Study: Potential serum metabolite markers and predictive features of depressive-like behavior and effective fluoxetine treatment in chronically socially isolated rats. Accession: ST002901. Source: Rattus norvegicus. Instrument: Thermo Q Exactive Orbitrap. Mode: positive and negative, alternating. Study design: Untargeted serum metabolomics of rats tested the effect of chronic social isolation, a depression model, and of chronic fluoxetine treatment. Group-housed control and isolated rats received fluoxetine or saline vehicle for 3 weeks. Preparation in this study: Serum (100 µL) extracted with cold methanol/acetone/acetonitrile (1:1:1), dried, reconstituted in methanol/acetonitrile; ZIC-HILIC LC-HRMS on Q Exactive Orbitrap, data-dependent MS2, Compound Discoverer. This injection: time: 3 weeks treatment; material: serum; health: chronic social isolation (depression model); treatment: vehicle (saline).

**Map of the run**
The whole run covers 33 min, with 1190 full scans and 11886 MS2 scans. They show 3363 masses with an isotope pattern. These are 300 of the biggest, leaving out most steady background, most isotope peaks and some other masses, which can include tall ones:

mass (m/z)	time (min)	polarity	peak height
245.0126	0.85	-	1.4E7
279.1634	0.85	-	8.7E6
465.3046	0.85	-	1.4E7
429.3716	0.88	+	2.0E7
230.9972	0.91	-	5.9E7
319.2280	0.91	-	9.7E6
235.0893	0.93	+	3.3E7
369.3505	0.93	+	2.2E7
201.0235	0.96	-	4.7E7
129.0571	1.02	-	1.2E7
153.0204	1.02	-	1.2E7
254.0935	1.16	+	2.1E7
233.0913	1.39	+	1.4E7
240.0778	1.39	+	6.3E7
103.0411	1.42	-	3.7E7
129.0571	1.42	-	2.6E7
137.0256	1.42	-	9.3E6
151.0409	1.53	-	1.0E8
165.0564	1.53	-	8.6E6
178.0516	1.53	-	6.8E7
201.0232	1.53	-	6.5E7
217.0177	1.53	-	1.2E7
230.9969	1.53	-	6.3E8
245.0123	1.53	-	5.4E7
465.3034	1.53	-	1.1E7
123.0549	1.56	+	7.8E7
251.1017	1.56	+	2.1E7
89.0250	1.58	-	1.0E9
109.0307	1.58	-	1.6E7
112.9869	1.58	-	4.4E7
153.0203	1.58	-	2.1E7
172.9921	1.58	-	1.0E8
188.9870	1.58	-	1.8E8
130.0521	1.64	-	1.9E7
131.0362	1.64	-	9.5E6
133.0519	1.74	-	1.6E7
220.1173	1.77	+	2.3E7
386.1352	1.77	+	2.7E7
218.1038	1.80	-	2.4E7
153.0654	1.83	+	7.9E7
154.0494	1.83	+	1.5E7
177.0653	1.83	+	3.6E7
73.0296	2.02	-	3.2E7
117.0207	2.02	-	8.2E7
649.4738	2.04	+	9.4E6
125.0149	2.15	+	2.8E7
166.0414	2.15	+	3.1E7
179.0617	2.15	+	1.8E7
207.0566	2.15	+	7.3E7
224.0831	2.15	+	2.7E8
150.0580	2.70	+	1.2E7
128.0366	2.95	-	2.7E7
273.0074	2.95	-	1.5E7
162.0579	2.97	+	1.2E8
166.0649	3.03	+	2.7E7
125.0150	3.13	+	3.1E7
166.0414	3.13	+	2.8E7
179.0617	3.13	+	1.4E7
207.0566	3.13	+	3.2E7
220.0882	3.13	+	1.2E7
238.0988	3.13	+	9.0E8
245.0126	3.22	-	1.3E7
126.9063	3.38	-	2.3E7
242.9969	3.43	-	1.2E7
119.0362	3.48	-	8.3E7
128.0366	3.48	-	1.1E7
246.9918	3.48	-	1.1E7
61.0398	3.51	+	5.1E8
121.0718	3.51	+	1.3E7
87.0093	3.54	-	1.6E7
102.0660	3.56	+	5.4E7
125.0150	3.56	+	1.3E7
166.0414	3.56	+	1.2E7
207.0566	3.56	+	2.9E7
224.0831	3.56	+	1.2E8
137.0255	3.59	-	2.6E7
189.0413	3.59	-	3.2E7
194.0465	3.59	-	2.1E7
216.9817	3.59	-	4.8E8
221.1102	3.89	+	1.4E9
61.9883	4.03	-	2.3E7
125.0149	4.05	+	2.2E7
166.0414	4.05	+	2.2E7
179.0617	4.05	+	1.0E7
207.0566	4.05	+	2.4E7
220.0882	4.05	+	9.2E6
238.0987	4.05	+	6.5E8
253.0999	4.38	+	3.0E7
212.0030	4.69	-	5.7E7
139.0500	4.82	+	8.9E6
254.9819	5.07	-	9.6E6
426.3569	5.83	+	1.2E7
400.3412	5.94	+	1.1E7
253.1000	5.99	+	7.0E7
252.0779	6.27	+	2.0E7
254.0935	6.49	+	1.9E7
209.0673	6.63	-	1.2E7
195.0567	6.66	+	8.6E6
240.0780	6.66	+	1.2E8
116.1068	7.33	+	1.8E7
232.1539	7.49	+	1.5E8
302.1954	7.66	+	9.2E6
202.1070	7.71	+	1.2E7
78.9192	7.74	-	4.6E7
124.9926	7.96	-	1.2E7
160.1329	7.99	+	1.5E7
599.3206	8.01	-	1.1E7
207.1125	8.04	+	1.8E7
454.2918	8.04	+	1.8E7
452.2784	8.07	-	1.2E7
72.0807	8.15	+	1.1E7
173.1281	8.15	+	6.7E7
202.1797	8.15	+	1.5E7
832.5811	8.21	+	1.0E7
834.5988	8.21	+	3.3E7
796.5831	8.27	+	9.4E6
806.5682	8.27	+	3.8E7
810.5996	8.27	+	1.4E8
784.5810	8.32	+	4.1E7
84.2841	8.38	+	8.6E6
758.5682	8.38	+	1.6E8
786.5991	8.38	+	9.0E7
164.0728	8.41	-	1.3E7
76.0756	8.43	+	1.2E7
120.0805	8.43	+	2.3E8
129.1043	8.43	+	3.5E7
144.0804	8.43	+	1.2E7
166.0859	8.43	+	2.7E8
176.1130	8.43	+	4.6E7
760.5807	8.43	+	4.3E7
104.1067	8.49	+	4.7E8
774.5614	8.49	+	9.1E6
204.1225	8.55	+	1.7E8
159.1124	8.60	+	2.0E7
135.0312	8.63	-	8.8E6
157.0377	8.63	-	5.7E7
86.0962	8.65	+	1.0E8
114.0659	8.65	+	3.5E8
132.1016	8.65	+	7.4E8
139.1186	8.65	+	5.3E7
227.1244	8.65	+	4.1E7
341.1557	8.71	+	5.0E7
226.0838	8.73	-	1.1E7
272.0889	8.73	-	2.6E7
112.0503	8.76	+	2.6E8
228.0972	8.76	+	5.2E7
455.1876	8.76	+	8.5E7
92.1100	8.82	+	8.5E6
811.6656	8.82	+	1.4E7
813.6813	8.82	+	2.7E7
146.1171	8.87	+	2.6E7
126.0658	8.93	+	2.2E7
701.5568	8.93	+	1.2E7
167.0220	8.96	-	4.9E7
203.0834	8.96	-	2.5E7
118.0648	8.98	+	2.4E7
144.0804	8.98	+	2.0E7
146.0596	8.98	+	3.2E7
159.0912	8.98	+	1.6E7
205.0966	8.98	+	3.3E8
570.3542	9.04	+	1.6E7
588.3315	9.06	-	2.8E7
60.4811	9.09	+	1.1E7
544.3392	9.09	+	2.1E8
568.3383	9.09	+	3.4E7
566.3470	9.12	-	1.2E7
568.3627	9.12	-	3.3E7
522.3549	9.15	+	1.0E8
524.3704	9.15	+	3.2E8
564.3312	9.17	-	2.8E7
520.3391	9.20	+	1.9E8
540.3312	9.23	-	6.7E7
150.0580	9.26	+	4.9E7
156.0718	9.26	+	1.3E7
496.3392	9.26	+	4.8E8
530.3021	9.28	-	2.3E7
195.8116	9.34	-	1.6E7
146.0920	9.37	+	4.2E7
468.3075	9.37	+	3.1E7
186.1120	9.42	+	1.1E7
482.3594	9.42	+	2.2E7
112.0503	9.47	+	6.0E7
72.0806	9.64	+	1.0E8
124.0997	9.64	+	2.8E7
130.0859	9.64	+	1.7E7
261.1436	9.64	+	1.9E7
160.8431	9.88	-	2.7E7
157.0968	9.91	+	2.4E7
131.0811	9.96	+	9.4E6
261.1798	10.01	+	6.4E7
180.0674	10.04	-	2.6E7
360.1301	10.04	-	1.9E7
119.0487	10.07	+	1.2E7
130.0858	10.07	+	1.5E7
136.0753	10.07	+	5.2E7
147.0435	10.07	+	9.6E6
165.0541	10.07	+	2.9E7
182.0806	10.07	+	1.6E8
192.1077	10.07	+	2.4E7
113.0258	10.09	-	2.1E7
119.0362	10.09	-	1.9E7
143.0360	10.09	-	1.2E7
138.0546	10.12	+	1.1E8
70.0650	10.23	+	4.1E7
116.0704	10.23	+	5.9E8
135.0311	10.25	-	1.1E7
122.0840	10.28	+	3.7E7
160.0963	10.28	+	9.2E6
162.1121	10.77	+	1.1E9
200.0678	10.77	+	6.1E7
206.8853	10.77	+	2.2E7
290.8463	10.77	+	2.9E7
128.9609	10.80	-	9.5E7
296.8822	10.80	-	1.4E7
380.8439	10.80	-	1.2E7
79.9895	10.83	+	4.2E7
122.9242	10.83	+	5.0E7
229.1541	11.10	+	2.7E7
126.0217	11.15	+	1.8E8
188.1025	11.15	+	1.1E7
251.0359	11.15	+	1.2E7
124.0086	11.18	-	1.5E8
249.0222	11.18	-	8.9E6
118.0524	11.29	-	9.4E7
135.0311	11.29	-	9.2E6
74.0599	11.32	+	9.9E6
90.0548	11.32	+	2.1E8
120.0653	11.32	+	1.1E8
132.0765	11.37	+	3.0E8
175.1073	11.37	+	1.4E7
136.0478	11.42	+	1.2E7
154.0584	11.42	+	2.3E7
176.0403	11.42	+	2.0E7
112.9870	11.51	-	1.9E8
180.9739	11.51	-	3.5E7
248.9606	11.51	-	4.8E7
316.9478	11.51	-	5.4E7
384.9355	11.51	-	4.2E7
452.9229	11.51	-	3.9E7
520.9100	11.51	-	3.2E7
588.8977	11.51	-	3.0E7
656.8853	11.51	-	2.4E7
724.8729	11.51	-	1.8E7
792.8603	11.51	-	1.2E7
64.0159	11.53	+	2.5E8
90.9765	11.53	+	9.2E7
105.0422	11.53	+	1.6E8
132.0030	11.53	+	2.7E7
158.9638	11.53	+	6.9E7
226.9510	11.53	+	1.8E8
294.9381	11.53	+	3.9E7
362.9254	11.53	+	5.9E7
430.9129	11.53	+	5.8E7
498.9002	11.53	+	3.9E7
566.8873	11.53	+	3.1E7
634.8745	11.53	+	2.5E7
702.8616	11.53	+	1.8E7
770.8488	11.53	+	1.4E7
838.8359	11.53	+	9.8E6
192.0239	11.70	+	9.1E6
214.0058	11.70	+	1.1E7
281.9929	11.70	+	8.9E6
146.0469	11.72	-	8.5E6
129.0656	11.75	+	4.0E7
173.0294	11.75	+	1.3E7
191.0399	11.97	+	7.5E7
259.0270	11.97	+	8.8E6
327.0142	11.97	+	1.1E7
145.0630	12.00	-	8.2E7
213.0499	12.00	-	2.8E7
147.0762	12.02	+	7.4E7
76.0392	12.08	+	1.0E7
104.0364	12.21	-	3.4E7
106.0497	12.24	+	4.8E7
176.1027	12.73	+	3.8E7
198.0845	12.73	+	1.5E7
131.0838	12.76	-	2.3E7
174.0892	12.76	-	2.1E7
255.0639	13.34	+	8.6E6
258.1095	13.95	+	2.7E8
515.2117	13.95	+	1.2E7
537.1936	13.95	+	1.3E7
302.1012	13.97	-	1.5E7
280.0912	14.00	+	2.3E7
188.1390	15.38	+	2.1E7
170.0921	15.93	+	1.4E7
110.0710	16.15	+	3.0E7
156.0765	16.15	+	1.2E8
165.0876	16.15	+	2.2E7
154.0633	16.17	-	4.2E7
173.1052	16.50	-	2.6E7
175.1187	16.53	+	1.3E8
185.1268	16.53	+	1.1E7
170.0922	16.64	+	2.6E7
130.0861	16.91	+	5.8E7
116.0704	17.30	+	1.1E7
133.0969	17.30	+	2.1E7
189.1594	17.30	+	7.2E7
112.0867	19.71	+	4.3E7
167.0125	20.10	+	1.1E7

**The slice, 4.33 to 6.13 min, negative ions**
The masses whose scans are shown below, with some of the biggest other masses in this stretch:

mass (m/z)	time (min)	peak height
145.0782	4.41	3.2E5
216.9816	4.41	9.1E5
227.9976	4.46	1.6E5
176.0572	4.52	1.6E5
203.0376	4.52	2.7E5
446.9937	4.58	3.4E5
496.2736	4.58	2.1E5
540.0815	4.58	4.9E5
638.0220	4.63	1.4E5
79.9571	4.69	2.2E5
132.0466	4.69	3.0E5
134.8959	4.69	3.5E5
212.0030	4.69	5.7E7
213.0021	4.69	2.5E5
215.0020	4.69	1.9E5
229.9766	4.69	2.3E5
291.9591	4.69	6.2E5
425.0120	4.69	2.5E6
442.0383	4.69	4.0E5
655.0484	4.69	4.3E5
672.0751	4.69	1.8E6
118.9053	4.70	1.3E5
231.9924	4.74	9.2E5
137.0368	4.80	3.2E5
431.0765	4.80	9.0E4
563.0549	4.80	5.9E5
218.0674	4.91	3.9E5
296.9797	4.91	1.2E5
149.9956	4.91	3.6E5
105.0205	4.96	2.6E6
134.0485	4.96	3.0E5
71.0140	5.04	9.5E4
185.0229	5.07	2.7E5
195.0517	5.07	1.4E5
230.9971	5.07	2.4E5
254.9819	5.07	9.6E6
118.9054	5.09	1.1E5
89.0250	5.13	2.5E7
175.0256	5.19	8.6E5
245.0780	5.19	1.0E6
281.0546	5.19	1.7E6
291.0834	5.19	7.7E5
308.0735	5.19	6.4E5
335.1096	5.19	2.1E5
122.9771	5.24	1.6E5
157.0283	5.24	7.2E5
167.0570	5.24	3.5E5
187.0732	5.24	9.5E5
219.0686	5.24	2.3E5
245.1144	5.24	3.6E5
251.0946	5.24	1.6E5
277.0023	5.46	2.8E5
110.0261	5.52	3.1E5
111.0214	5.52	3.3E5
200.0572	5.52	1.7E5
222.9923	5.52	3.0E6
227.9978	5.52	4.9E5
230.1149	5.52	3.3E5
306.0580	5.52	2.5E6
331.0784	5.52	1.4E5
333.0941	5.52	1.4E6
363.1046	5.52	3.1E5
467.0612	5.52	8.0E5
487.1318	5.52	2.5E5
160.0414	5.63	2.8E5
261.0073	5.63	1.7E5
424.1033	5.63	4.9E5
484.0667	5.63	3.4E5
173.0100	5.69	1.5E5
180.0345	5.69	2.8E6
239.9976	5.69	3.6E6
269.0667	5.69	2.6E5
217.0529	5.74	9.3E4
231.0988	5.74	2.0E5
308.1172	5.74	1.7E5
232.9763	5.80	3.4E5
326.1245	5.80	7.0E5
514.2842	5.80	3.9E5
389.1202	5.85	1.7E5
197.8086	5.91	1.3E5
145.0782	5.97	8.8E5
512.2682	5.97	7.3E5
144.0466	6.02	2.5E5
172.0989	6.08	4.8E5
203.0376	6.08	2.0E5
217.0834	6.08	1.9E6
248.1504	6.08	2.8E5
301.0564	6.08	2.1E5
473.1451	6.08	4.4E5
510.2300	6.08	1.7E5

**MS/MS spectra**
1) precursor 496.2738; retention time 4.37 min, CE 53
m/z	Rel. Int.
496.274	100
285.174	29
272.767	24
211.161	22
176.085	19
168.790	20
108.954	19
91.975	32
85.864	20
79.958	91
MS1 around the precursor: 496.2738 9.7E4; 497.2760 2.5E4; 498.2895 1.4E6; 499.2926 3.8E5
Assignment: Best ion formula, uncertain: C26H42NO6S-. This scan alone may not settle the call.
Assigned peaks: 496.274 C26H42NO6S- (precursor); 285.174 C18H23NO2-•; 176.085 C11H12O2-•

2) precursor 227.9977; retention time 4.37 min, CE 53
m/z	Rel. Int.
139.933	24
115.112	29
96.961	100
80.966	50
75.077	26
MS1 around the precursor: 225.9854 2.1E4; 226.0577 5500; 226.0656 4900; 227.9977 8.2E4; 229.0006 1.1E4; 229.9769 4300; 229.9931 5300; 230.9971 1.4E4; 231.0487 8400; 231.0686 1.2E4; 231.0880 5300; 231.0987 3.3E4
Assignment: Likely inorganic or metal-containing ion.

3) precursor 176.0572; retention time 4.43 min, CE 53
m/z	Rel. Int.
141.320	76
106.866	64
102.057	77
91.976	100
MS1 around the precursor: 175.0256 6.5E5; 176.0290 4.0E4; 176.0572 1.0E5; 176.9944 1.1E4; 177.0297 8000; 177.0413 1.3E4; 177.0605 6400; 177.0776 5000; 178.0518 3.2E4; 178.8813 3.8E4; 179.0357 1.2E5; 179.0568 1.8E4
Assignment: Best ion formula, uncertain: C7H6N5O-. This scan alone may not settle the call. Much of the strong signal is not assigned to this ion.

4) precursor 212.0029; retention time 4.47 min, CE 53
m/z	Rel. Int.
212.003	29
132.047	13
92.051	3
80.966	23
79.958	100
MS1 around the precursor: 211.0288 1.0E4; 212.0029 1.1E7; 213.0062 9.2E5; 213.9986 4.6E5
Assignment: Likely inorganic or metal-containing ion.

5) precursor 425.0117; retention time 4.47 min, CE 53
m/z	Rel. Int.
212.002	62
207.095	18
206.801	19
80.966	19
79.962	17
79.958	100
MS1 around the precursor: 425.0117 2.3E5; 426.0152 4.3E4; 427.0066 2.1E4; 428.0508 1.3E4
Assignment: Best ion formula, uncertain: C16H13N2O8S2-.
Assigned peaks: 212.002 C8H6NO4S-; 80.966 HO3S-

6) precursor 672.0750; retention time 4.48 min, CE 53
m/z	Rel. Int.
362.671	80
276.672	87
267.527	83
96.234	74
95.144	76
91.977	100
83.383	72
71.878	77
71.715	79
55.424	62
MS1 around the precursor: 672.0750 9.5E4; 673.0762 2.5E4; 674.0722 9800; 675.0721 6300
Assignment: Likely inorganic or metal-containing ion. This scan alone may not settle the call.

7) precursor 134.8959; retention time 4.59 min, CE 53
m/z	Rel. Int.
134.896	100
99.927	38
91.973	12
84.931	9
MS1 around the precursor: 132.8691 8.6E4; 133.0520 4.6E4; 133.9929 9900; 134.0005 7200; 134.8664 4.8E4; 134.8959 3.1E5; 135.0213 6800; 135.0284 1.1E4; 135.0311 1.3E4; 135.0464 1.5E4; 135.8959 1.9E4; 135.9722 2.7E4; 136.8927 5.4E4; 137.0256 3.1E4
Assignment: Likely inorganic or metal-containing ion.

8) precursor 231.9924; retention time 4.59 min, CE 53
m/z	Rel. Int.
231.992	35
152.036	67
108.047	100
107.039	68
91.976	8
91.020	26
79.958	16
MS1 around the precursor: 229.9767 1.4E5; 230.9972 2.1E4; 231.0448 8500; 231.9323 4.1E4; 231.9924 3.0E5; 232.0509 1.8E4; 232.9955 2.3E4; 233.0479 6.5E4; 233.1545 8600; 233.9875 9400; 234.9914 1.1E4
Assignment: C7H6NO6S-; most likely C7H7NO6S as [M-H]-. No structure assigned.
Ranked candidates for C7H7NO6S [M-H]-: 0.06 Nc1cc(C(=O)O)ccc1OS(=O)(=O)O (in silico); 0.06 3-amino-2-hydroxy-5-sulfobenzoic acid, Nc1cc(S(=O)(=O)O)cc(C(=O)O)c1O; 0.06 Nc1ccc(C(=O)O)cc1OS(=O)(=O)O (in silico); 0.82 not listed
Assigned peaks: 231.992 C7H6NO6S- (precursor); 152.036 C7H6NO3- loss of SO3; 108.047 C6H6NO-; 107.039 C6H5NO-•

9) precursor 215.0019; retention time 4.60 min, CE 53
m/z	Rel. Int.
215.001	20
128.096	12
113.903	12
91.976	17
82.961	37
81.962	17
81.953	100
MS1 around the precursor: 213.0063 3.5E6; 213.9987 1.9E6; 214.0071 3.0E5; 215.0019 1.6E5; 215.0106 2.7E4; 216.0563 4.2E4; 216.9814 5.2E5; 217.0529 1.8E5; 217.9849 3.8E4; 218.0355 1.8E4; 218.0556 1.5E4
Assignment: Likely inorganic or metal-containing ion.

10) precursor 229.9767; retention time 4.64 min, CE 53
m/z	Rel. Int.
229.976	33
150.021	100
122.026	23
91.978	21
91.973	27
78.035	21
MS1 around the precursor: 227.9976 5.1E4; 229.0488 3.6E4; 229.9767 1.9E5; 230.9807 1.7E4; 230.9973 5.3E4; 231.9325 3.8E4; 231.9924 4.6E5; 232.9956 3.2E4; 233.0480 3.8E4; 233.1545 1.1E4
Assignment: Best ion formula, uncertain: C7H4NO6S-. This scan alone may not settle the call.
Assigned peaks: 229.976 C7H4NO6S- (precursor); 150.021 C7H4NO3- loss of SO3; 78.035 C5H4N-

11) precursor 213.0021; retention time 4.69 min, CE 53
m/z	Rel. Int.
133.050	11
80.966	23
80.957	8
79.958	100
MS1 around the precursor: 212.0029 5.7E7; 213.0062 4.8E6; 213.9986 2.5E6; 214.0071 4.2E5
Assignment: Likely inorganic or metal-containing ion. The spectrum may be mixed.

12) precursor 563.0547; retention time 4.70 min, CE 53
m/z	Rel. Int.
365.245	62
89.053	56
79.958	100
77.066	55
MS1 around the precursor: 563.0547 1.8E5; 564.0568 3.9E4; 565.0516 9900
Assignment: Likely inorganic or metal-containing ion. This scan alone may not settle the call.

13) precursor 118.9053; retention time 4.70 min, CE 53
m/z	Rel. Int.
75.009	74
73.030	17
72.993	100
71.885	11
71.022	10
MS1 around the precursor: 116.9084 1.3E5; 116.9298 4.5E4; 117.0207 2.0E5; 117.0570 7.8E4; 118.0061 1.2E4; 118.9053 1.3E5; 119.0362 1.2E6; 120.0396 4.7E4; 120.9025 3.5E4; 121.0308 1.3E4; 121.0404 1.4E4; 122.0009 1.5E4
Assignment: Unknown. The spectrum may be mixed.

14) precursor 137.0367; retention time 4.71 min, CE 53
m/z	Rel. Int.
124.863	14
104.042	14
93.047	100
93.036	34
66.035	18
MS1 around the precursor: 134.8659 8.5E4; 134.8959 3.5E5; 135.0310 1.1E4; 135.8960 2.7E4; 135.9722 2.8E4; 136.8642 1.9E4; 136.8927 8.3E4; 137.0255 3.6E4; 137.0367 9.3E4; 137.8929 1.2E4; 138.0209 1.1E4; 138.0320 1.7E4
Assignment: Best ion formula, uncertain: C6H5N2O2-. The spectrum may be mixed.
Assigned peaks: 93.047 C5H5N2- loss of CO2; 66.035 C4H4N- loss of C2HNO2

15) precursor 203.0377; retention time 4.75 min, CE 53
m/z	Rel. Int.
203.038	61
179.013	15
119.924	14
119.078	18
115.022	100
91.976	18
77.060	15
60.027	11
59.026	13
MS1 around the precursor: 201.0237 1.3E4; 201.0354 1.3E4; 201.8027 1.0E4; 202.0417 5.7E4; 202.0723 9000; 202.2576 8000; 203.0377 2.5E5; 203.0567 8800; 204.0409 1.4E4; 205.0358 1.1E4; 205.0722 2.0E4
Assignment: Tentative formulas, best first: C8H11O4S- 0.35.

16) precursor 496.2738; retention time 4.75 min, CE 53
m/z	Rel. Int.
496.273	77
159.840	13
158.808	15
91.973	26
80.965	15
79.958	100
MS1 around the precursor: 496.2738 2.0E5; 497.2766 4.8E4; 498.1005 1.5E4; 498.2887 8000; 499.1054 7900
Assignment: Best ion formula, uncertain: C26H42NO6S-. This scan alone may not settle the call.
Assigned peaks: 496.273 C26H42NO6S- (precursor); 80.965 HO3S-

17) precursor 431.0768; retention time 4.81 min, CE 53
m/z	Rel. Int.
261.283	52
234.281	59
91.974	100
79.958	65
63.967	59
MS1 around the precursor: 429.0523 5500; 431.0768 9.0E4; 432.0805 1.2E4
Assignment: Likely inorganic or metal-containing ion.

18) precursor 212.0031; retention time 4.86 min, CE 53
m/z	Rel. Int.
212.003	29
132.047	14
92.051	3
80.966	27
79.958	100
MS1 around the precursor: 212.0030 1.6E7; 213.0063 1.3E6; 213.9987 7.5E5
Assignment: Likely inorganic or metal-containing ion. This scan alone may not settle the call.

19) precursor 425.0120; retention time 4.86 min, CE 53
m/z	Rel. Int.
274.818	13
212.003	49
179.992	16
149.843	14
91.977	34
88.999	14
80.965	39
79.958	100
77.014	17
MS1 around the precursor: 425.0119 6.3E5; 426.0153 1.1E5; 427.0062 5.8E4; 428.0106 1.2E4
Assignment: Best ion formula, uncertain: C16H13N2O8S2-.
Assigned peaks: 212.003 C8H6NO4S-; 80.965 HO3S-; 77.014 C4HN2-

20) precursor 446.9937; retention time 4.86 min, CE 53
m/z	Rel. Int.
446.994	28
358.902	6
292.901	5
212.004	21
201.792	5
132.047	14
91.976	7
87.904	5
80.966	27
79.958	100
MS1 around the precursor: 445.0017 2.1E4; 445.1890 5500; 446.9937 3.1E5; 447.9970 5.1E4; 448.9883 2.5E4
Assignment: Likely inorganic or metal-containing ion.

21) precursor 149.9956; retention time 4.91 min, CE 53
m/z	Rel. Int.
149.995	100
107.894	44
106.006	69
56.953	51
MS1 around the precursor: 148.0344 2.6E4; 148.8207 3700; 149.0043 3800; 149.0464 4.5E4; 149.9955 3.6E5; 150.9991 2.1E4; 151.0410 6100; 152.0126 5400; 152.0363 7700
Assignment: Best ion formula, uncertain: C3H5NO4P-.

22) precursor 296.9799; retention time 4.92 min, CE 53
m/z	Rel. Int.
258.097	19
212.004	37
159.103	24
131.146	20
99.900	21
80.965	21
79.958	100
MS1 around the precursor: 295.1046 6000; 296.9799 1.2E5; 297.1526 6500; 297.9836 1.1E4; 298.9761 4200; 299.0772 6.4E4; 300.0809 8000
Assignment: Likely inorganic or metal-containing ion.

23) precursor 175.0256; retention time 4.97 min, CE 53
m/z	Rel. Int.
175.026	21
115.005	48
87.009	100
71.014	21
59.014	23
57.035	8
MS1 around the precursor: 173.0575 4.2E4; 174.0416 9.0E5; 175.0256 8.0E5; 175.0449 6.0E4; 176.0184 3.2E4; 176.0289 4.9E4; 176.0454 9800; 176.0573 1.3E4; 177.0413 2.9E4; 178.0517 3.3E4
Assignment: The ion is C6H7O6-.
Assigned peaks: 175.026 C6H7O6- (precursor); 87.009 C3H3O3- loss of C3H4O3; 71.014 C3H3O2-; 59.014 C2H3O2-; 57.035 C3H5O-

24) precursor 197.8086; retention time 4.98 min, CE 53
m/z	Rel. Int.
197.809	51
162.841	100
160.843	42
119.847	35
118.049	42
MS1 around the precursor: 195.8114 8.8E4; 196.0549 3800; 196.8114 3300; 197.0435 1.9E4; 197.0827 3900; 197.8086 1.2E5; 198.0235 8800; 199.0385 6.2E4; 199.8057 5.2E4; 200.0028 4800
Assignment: Likely inorganic or metal-containing ion.

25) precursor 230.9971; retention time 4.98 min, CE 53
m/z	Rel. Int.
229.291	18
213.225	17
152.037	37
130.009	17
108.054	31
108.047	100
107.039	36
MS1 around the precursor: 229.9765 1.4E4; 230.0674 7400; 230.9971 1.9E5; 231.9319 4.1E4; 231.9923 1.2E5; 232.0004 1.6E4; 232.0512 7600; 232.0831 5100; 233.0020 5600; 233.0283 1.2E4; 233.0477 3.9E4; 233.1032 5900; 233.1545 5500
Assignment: Best ion formula, uncertain: C8H7O6S-. This scan alone may not settle the call. Much of the strong signal is not assigned to this ion.

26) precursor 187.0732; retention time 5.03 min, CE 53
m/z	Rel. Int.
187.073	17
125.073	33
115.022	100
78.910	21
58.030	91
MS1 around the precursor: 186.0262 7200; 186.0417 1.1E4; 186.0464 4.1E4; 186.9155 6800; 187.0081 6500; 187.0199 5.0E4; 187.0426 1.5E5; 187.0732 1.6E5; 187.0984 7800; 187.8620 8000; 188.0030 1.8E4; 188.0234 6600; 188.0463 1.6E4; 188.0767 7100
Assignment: Best ion formula, uncertain: C7H11N2O4-. The spectrum may be mixed.
Assigned peaks: 187.073 C7H11N2O4- (precursor); 125.073 C6H9N2O- loss of CH2O3; 58.030 C2H4NO-

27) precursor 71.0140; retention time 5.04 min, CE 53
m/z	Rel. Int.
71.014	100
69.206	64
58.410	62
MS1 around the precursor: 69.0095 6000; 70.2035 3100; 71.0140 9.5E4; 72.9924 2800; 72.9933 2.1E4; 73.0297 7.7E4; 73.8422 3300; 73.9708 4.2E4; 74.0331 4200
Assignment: Best ion formula, uncertain: C3H3O2-. May be an in-source fragment.

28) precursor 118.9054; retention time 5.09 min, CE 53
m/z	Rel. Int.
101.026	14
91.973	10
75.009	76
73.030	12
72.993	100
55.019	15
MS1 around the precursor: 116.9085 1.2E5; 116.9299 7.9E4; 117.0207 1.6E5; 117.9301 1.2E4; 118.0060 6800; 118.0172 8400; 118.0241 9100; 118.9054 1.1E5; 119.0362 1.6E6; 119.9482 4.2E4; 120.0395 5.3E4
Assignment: Unknown. The spectrum may be mixed.

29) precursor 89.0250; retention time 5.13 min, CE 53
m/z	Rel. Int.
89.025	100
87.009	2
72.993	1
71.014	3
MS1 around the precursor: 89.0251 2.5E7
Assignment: C3H5O3-; most likely C3H6O3 as [M-H]-. No structure assigned.
Ranked candidates for C3H6O3 [M-H]-: 0.12 Lactic acid, CC(O)C(=O)O; 0.08 1,1-dihydroxypropan-2-one, CC(=O)C(O)O; 0.06 Dihydroxyacetone, O=C(CO)CO; 0.05 prop-2-ene-1,1,2-triol, C=C(O)C(O)O; 0.04 3,3-dihydroxypropanal, O=CCC(O)O; 0.65 not listed
Assigned peaks: 89.025 C3H5O3- (precursor); 72.993 C2HO3- loss of CH4; 71.014 C3H3O2- loss of H2O

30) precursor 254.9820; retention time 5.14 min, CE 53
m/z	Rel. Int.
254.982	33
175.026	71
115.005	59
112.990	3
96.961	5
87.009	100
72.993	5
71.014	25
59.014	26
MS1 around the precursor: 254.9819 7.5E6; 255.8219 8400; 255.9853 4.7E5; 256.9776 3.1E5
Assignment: C6H7O9S-; most likely C6H8O9S as [M-H]-. No structure assigned.
Ranked candidates for C6H8O9S [M-H]-: 0.43 ascorbic acid 2-sulfate, O=C1OC(C(O)CO)C(O)=C1OS(=O)(=O)O; 0.20 Ascorbic acid 3-sulfate, O=C1OC(C(O)CO)C(OS(=O)(=O)O)=C1O; 0.37 not listed
Assigned peaks: 254.982 C6H7O9S- (precursor); 175.026 C6H7O6- loss of SO3; 96.961 HO4S-; 87.009 C3H3O3-; 72.993 C2HO3-; 71.014 C3H3O2-; 59.014 C2H3O2-

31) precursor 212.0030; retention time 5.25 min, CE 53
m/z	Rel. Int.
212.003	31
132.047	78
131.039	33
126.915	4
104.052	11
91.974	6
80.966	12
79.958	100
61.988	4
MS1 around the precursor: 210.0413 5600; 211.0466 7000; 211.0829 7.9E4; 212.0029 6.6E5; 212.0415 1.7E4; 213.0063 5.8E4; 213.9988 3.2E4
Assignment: The ion is C8H6NO4S-.
Assigned peaks: 212.003 C8H6NO4S- (precursor); 132.047 C8H6NO- loss of SO3; 131.039 C8H5NO-•; 104.052 C7H6N-; 80.966 HO3S-

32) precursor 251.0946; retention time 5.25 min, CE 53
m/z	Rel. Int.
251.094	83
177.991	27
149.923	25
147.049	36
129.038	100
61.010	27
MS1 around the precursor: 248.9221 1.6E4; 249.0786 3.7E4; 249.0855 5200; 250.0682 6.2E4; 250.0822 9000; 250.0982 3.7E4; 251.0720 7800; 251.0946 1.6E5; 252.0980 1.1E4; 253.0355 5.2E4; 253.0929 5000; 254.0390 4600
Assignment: Tentative formulas, best first: C10H19O5S- 0.35.

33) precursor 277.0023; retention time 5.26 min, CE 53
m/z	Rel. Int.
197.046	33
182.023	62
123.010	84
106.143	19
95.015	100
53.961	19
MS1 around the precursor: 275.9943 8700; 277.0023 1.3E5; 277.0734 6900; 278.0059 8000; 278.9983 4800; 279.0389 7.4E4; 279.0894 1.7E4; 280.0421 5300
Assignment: The ion is C9H9O8S-.
Assigned peaks: 197.046 C9H9O5- loss of SO3; 182.023 C8H6O5-•; 95.015 C5H3O2-

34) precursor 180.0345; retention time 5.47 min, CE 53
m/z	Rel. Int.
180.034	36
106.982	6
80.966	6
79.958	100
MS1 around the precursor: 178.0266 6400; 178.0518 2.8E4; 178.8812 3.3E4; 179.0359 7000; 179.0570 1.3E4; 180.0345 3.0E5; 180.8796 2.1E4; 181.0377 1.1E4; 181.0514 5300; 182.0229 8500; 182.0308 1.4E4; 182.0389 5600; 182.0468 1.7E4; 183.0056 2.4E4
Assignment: C5H10NO4S-; most likely C5H11NO4S as [M-H]-. No structure assigned.
Ranked candidates for C5H11NO4S [M-H]-: 0.18 Acamprosate, CC(=O)NCCCS(=O)(=O)O; 0.10 2-(propanoylamino)ethanesulfonic acid, CCC(=O)NCCS(=O)(=O)O; 0.05 2-(2-oxopropylamino)ethanesulfonic acid, CC(=O)CNCCS(=O)(=O)O; 0.67 not listed
Assigned peaks: 180.034 C5H10NO4S- (precursor); 106.982 C2H3O3S- loss of C3H7NO; 80.966 HO3S- loss of C5H9NO

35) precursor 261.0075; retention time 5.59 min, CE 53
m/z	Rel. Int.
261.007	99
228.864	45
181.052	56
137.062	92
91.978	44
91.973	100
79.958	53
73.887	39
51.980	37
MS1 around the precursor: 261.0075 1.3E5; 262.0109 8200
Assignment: Likely inorganic or metal-containing ion.

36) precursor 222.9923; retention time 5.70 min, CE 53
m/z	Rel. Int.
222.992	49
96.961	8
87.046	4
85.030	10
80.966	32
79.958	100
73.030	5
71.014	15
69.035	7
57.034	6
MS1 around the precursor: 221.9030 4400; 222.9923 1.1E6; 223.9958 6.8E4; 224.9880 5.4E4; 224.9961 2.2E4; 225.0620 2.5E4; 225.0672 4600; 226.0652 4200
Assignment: C6H7O7S-; most likely C6H8O7S as [M-H]-. No structure assigned.
Assigned peaks: 222.992 C6H7O7S- (precursor); 96.961 HO4S-; 87.046 C4H7O2-; 85.030 C4H5O2-; 80.966 HO3S-; 73.030 C3H5O2-; 71.014 C3H3O2-; 69.035 C4H5O-; 57.034 C3H5O-

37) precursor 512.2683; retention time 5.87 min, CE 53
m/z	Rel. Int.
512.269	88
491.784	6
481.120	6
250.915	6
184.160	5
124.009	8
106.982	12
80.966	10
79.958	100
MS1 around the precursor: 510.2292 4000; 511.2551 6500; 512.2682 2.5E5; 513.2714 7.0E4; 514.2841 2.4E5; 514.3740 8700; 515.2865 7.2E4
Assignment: C26H42NO7S-; most likely C26H43NO7S as [M-H]-. No structure assigned.
Ranked candidates for C26H43NO7S [M-H]-: 0.09 CC(C=CC(=O)NCCS(=O)(=O)O)C1CCC2C3C(O)C(O)C4CC(O)CCC4(C)C3CCC12C; 0.04 CC(CCC(=O)NCCS(=O)(=O)O)C1CCC2C3C(O)C=C4CC(O)CCC4(C)C3CC(O)C12C (in silico); 0.87 not listed
Assigned peaks: 512.269 C26H42NO7S- (precursor); 106.982 C2H3O3S-; 80.966 HO3S-

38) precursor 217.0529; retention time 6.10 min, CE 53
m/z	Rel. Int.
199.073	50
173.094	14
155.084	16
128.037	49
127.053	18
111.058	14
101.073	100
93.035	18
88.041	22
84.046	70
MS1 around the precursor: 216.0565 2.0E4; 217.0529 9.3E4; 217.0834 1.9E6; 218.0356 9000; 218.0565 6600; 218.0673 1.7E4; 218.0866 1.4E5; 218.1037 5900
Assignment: Unassigned. The spectrum may be mixed.

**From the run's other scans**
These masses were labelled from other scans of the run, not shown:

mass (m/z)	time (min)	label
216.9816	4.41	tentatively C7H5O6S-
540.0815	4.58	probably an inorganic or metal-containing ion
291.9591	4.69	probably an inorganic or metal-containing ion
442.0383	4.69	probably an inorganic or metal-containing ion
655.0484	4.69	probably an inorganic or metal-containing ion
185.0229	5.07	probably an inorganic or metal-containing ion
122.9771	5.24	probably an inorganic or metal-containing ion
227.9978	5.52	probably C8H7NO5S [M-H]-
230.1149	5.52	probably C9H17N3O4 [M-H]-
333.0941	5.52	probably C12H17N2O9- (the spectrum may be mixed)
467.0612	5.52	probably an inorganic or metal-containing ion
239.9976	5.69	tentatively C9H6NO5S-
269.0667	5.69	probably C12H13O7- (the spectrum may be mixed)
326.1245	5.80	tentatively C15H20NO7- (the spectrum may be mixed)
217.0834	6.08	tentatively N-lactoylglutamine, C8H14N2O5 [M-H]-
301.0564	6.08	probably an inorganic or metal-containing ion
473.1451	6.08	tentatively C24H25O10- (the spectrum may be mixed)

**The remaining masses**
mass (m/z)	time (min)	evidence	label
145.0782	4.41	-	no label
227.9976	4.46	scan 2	probably an inorganic or metal-containing ion
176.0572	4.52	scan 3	tentatively C7H6N5O- (the spectrum may be mixed)
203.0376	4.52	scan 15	no label
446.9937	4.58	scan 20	probably an inorganic or metal-containing ion
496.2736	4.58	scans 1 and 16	tentatively C26H42NO6S-
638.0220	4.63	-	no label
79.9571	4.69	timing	probably an in-source fragment of the molecule that gives 231.9924 (C7H7NO6S)
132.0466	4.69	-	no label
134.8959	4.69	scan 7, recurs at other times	probably an inorganic or metal-containing ion (perhaps background, or a peak's tail)
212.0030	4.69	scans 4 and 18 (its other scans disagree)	probably an inorganic or metal-containing ion
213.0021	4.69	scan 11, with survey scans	probably an isotope peak of 212.0030
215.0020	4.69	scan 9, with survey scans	probably an isotope peak of 212.0030
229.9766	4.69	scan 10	tentatively C7H4NO6S-
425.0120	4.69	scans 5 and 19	tentatively C16H13N2O8S2-
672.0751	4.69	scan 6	probably an inorganic or metal-containing ion
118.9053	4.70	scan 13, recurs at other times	no label (perhaps background, or a peak's tail)
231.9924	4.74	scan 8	probably C7H7NO6S [M-H]-
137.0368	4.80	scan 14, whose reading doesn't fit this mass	no label
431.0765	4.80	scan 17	probably an inorganic or metal-containing ion
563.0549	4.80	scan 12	probably an inorganic or metal-containing ion
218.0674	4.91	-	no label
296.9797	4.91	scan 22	probably an inorganic or metal-containing ion
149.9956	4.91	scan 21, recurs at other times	tentatively C3H5NO4P- (perhaps background, or a peak's tail)
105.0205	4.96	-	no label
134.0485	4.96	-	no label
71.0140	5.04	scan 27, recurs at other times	tentatively C3H3O2- (perhaps background, or a peak's tail)
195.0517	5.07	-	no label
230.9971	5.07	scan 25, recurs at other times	tentatively C8H7O6S- (the spectrum may be mixed) (perhaps background, or a peak's tail)
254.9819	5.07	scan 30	probably C6H8O9S [M-H]-
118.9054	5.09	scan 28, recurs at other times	no label (perhaps background, or a peak's tail)
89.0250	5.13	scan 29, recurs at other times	probably C3H6O3 [M-H]- (perhaps background, or a peak's tail)
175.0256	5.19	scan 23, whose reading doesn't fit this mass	no label
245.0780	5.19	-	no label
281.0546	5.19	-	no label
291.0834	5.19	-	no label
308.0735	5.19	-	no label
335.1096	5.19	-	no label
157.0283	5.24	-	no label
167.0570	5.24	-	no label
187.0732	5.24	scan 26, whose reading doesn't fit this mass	no label
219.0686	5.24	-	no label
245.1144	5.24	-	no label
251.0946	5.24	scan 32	no label
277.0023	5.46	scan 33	C9H9O8S-
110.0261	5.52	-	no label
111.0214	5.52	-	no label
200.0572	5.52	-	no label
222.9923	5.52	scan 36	probably C6H8O7S [M-H]-
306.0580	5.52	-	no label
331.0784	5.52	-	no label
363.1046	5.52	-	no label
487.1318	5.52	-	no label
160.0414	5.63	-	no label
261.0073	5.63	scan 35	probably an inorganic or metal-containing ion
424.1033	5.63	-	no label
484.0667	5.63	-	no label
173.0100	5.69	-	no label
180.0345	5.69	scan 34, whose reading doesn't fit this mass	no label
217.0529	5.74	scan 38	no label
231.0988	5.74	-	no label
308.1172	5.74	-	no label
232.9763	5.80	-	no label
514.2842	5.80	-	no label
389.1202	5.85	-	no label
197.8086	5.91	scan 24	probably an inorganic or metal-containing ion
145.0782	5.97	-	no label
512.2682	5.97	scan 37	probably C26H43NO7S [M-H]-
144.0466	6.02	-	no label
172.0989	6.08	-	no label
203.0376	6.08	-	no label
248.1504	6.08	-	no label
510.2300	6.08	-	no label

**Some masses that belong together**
- At 4.74 min, 2 masses probably come from one molecule, C7H7NO6S: 231.9924 [M-H]- and 79.9571 fragment.